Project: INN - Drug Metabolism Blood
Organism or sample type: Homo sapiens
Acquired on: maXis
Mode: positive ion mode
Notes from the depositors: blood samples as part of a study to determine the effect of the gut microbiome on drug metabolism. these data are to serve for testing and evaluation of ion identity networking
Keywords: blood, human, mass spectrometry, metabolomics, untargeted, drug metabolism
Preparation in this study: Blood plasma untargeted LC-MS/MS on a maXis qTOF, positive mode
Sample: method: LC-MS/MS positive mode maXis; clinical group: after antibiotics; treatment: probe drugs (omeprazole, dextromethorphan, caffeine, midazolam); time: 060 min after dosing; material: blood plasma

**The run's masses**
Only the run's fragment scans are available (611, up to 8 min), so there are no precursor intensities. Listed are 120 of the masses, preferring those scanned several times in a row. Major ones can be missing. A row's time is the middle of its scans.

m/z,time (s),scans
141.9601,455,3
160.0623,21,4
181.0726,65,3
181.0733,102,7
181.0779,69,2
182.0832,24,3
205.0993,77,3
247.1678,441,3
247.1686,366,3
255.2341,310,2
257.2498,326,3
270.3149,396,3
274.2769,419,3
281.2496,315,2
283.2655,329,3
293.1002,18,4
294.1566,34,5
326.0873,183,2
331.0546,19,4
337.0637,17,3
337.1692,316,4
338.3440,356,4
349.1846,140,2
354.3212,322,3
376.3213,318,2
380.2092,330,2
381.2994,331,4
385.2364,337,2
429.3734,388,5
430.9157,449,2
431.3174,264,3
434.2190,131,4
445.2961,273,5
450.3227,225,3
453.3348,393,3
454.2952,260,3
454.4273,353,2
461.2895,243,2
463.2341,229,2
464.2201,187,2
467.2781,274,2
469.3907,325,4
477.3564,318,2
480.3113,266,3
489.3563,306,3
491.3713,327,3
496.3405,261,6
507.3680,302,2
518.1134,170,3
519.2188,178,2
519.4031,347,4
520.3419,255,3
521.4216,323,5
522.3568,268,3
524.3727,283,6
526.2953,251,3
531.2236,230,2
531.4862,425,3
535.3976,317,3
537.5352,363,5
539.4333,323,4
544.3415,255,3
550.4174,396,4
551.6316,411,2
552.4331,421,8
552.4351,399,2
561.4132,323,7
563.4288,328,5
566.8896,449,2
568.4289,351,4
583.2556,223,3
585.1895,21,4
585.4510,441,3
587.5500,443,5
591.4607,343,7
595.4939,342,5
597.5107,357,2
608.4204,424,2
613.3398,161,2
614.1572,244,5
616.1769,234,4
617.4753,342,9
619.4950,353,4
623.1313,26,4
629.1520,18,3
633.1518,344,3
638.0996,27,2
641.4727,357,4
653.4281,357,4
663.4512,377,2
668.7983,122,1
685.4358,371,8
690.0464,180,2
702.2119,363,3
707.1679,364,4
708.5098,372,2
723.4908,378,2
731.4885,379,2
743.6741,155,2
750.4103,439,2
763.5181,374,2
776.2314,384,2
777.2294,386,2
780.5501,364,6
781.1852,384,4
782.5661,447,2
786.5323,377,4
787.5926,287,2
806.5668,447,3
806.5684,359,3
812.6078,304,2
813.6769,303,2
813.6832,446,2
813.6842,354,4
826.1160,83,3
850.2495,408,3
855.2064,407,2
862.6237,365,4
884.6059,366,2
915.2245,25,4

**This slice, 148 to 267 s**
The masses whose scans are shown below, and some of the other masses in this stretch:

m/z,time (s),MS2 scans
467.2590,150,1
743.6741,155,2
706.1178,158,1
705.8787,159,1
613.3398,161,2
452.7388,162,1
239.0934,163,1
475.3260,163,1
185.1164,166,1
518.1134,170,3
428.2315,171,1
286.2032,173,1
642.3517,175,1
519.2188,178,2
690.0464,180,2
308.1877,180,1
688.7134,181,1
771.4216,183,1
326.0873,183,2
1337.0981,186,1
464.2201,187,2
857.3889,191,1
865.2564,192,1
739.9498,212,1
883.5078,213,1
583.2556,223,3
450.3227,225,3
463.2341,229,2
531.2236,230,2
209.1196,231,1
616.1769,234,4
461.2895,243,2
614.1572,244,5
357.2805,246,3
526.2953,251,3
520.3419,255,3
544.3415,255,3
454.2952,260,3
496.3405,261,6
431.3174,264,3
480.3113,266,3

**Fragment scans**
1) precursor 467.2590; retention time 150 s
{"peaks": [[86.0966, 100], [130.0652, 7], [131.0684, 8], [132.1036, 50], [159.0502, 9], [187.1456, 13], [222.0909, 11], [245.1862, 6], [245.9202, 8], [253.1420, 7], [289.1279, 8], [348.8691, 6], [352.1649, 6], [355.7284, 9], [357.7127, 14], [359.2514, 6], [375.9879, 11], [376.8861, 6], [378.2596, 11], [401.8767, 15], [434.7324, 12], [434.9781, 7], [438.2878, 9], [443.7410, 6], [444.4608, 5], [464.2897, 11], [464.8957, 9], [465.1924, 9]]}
Fragments with one fitting formula: 132.1036 C6H14NO2+, 86.0966 C5H12N+. Commonly read as 86.0966 (leucine or isoleucine immonium), though other structures fit. No confident formula. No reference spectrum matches.

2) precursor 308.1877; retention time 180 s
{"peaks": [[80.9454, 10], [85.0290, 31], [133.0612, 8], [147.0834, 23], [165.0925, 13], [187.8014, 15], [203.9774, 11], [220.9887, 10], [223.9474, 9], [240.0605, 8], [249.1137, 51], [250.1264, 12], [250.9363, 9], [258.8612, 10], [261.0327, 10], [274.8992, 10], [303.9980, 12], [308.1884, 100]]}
Precursor loses C3H9N to 249.1137. Fragments with one fitting formula: 85.0290 C4H5O2+. No confident formula. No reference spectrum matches.

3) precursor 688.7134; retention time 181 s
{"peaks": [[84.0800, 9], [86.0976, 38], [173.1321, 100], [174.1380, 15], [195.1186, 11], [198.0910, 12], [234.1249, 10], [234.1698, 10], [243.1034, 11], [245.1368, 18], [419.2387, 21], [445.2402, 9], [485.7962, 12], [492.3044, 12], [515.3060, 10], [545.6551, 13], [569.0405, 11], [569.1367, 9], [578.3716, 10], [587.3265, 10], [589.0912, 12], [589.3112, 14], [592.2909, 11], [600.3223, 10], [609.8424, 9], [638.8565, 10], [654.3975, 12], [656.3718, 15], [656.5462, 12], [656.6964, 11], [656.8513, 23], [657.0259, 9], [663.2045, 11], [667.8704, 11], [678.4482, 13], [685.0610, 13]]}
Fragments with one fitting formula: 86.0976 C5H12N+, 84.0800 C5H10N+. Commonly read as 86.0976 (leucine or isoleucine immonium), though other structures fit. No confident formula. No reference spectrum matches.

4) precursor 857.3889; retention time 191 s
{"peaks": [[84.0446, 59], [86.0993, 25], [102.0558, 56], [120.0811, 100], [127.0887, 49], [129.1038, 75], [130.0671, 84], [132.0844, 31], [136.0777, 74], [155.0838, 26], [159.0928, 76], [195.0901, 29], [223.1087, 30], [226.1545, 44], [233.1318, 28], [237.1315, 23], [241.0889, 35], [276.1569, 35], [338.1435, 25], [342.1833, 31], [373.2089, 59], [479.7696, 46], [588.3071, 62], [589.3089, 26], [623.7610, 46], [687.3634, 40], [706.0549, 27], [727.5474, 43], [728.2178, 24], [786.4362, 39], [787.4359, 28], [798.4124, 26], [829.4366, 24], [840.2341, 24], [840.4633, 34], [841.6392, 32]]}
Fragments with one fitting formula: 129.1038 C6H13N2O+, 102.0558 C4H8NO2+. No confident formula. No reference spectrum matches.

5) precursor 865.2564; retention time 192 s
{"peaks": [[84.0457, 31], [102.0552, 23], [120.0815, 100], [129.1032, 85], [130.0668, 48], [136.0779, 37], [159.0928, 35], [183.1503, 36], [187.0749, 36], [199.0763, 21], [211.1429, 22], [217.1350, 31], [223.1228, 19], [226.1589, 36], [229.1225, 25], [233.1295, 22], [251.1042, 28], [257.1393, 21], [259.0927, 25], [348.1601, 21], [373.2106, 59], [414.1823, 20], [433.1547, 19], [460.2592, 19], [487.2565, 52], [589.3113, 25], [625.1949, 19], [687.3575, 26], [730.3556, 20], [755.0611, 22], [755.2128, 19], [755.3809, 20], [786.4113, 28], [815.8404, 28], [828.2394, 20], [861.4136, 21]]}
Fragments with one fitting formula: 102.0552 C4H8NO2+, 84.0457 C4H6NO+. Commonly read as 84.0457 (glutamate or glutamine fragment), though other structures fit. No confident formula. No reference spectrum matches.

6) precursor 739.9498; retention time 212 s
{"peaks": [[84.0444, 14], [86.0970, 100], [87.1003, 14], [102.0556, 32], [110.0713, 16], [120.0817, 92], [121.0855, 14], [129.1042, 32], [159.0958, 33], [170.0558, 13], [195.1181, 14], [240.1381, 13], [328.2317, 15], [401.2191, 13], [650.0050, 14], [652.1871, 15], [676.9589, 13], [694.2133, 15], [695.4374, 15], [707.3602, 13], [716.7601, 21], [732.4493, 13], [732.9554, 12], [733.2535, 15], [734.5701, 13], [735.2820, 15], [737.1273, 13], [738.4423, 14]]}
Fragments with one fitting formula: 102.0556 C4H8NO2+, 86.0970 C5H12N+. Commonly read as 86.0970 (leucine or isoleucine immonium), though other structures fit. No confident formula. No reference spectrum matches.

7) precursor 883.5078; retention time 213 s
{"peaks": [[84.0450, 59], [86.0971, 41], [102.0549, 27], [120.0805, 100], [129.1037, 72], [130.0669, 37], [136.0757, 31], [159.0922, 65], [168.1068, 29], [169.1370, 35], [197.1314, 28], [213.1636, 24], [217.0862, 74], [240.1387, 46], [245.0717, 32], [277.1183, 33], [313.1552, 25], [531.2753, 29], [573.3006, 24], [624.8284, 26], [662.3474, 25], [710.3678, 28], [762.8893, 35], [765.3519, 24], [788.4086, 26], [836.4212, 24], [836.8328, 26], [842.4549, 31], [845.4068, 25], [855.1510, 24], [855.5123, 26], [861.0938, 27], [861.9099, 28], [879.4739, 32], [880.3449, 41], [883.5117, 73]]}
Precursor loses CO to 855.5123. Fragments with one fitting formula: 102.0549 C4H8NO2+, 86.0971 C5H12N+, 84.0450 C4H6NO+. Commonly read as 86.0971 (leucine or isoleucine immonium), 84.0450 (glutamate or glutamine fragment), though other structures fit. No confident formula. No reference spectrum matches.

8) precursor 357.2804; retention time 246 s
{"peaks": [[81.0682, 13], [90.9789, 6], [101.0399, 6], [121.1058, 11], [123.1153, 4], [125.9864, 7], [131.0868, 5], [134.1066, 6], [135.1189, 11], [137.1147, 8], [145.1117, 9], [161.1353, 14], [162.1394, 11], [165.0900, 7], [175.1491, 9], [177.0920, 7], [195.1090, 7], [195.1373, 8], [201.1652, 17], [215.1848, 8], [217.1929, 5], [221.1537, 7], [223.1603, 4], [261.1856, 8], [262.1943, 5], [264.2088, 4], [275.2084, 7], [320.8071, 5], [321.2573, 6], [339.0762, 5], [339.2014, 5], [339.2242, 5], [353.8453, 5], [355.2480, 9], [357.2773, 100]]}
The ion is C24H37O2+. This scan alone may not settle the call.

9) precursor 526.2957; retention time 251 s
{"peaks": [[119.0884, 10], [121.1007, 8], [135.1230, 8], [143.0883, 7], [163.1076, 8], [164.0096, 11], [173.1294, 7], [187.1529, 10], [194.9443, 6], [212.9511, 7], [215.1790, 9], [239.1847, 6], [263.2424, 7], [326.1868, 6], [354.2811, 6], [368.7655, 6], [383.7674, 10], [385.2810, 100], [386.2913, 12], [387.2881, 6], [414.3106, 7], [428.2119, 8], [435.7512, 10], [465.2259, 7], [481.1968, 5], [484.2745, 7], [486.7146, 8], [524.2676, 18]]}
Tentative composition C27H45NO7P+.

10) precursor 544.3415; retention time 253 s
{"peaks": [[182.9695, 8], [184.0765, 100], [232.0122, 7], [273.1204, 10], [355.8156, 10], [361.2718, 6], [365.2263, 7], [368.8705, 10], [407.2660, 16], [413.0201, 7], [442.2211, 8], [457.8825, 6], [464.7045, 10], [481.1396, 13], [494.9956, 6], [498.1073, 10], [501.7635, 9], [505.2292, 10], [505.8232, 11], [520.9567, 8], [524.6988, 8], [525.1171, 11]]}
Tentative composition C28H51NO7P+. (p = 0.61).
Peak formulas, by exact mass:
  m/z 365.2263 C21H34O3P+
  m/z 361.2718 C23H37O3+
  m/z 184.0765 C12H10NO+
  m/z 182.9695 C3H4O7P+

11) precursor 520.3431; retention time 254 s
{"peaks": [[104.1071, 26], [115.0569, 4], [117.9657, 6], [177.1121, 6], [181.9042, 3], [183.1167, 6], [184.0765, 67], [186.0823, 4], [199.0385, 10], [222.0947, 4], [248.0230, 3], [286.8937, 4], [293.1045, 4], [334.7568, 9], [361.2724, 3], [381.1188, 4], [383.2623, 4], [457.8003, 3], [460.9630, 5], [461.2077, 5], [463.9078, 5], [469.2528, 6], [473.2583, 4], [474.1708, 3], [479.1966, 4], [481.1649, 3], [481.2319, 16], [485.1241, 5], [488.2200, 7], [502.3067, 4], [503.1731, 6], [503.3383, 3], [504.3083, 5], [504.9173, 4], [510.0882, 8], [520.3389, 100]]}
A weak lead: LPC 18:2, C26H50NO7P, [M+H]+. (p = 0.65).
Peak formulas, by exact mass:
  m/z 520.3389 C26H51NO7P+ (precursor)
  m/z 504.3083 C25H47NO7P+ (CH4 lost)
  m/z 383.2623 C25H35O3+
  m/z 361.2724 C23H37O3+
  m/z 184.0765 C12H10NO+
  m/z 183.1167 C14H15+
  m/z 104.1071 C5H14NO+

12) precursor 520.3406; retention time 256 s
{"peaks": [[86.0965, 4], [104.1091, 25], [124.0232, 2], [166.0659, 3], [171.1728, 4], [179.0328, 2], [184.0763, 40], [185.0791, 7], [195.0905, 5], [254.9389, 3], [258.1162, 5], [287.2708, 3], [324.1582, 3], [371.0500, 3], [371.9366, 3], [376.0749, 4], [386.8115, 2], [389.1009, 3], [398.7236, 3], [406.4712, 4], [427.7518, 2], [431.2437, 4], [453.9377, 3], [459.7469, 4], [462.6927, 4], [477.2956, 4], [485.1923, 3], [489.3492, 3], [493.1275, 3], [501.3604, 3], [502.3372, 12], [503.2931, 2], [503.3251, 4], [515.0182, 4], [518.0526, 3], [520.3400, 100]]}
A weak lead: LPC 18:2, C26H50NO7P, [M+H]+. (p = 0.58).
Peak formulas, by exact mass:
  m/z 520.3400 C26H51NO7P+ (precursor)
  m/z 477.2956 C24H46O7P+ (C2H5N lost)
  m/z 324.1582 C13H27NO6P+
  m/z 287.2708 C21H35+
  m/z 184.0763 C12H10NO+
  m/z 179.0328 C9H7O4+
  m/z 171.1728 C11H23O+
  m/z 166.0659 C12H8N+
  m/z 86.0965 C5H12N+

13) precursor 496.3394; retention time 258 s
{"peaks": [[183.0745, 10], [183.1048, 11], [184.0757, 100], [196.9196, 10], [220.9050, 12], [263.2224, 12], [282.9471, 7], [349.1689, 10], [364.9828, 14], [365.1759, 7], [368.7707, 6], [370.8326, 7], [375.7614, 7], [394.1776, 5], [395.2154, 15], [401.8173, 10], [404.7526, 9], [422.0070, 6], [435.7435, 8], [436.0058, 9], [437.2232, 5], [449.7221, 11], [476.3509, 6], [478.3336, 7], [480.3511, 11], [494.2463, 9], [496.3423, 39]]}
Tentative composition C24H51NO7P+. (p = 0.86).
Peak formulas, by exact mass:
  m/z 496.3423 C24H51NO7P+ (precursor)
  m/z 478.3336 C24H49NO6P+ (H2O lost)
  m/z 395.2154 C18H36O7P+
  m/z 263.2224 C14H31O4+
  m/z 184.0757 C12H10NO+

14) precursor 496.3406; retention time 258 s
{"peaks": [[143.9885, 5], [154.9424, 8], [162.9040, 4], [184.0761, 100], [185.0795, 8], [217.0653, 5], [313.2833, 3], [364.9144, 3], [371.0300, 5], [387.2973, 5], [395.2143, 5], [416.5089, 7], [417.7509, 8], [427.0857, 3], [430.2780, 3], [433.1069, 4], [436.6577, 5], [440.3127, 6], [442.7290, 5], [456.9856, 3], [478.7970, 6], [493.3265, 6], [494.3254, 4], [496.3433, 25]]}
Tentative composition C24H51NO7P+. (p = 0.70).
Peak formulas, by exact mass:
  m/z 496.3433 C24H51NO7P+ (precursor)
  m/z 440.3127 C21H47NO6P+ (C3H4O lost)
  m/z 184.0761 C12H10NO+

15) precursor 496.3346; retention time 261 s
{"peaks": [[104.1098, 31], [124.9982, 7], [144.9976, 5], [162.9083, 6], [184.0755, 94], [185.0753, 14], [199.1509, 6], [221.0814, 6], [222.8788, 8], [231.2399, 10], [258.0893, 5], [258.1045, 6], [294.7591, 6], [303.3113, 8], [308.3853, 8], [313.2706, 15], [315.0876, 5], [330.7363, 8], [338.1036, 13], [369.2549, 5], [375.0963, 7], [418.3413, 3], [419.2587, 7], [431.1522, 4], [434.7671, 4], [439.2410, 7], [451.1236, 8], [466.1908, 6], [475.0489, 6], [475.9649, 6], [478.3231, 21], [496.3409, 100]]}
Tentative composition C24H51NO7P+. (p = 0.68).
Peak formulas, by exact mass:
  m/z 496.3409 C24H51NO7P+ (precursor)
  m/z 419.2587 C21H40O6P+
  m/z 369.2549 C21H38O3P+
  m/z 313.2706 C19H37O3+
  m/z 221.0814 C12H13O4+
  m/z 124.9982 C2H6O4P+

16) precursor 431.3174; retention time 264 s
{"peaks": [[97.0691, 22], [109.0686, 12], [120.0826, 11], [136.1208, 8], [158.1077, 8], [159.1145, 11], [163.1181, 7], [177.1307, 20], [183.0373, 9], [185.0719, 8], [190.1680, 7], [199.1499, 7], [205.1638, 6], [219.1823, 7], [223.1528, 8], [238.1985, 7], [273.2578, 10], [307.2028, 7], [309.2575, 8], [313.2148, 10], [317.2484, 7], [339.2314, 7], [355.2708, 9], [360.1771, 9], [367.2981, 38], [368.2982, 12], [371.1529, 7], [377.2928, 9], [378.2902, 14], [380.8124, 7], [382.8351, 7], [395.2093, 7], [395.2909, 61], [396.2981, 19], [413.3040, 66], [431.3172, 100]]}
Precursor loses H2O to 413.3040, CH2O2 + H2O to 367.2981. No confident formula. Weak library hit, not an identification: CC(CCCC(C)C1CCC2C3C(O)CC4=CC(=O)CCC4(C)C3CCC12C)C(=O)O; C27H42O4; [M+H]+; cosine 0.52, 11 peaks.

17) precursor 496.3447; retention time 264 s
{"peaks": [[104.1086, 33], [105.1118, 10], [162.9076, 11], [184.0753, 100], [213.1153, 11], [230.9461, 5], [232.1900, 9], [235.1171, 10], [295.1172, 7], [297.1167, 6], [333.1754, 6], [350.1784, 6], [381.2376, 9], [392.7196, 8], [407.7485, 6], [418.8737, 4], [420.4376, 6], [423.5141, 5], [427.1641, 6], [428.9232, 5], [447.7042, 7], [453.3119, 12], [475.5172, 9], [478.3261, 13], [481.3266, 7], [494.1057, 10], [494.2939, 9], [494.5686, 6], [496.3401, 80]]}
Tentative composition C24H51NO7P+. (p = 0.86).
Peak formulas, by exact mass:
  m/z 496.3401 C24H51NO7P+ (precursor)
  m/z 478.3261 C24H49NO6P+ (H2O lost)
  m/z 381.2376 C18H38O6P+
  m/z 232.1900 C12H26NO3+
  m/z 104.1086 C5H14NO+

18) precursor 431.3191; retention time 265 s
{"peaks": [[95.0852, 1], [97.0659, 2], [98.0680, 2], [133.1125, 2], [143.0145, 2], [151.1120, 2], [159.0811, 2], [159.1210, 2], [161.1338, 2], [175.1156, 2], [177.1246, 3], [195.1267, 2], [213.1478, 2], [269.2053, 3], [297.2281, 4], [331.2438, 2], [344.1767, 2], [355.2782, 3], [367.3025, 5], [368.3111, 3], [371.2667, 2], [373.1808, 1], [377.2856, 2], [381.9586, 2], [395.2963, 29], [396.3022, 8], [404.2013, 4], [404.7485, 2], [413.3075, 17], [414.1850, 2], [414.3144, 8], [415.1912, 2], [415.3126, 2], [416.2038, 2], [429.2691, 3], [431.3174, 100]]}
Tentative composition C27H43O4+. (p = 0.88).
Peak formulas, by exact mass:
  m/z 431.3174 C27H43O4+ (precursor)
  m/z 413.3075 C27H41O3+ (H2O lost)
  m/z 395.2963 C27H39O2+ (2 H2O lost)
  m/z 377.2856 C27H37O+ (3 H2O lost)
  m/z 367.3025 C26H39O+ (CH2O2 + H2O lost)
  m/z 331.2438 C25H31+
  m/z 213.1478 C12H21O3+
  m/z 161.1338 C12H17+
  m/z 159.0811 C11H11O+
  m/z 151.1120 C10H15O+
  m/z 97.0659 C6H9O+
  m/z 95.0852 C7H11+

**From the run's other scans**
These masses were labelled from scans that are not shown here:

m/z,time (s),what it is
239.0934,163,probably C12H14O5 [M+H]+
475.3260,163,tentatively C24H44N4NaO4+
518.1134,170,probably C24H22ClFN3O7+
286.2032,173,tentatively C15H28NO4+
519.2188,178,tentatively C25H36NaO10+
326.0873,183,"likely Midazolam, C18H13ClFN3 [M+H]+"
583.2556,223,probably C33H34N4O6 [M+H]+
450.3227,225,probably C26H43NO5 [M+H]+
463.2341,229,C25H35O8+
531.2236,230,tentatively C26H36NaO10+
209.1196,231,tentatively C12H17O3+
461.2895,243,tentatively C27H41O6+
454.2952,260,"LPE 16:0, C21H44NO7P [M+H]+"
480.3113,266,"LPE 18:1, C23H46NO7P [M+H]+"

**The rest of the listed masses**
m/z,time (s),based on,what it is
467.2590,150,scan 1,unknown
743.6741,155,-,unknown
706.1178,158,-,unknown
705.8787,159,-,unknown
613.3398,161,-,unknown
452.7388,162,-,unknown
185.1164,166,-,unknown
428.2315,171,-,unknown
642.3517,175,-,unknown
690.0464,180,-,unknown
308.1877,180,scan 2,unknown
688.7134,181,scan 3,unknown
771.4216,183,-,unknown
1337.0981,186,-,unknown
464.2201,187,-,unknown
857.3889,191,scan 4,unknown
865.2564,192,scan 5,unknown
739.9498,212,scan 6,unknown
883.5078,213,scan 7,unknown
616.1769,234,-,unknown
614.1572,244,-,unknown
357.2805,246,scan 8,probably C24H37O2+
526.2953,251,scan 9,tentatively C27H45NO7P+
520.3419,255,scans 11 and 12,"tentatively LPC 18:2, C26H50NO7P [M+H]+"
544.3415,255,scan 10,tentatively C28H51NO7P+
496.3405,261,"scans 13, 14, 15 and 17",tentatively C24H51NO7P+
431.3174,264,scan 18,tentatively C27H43O4+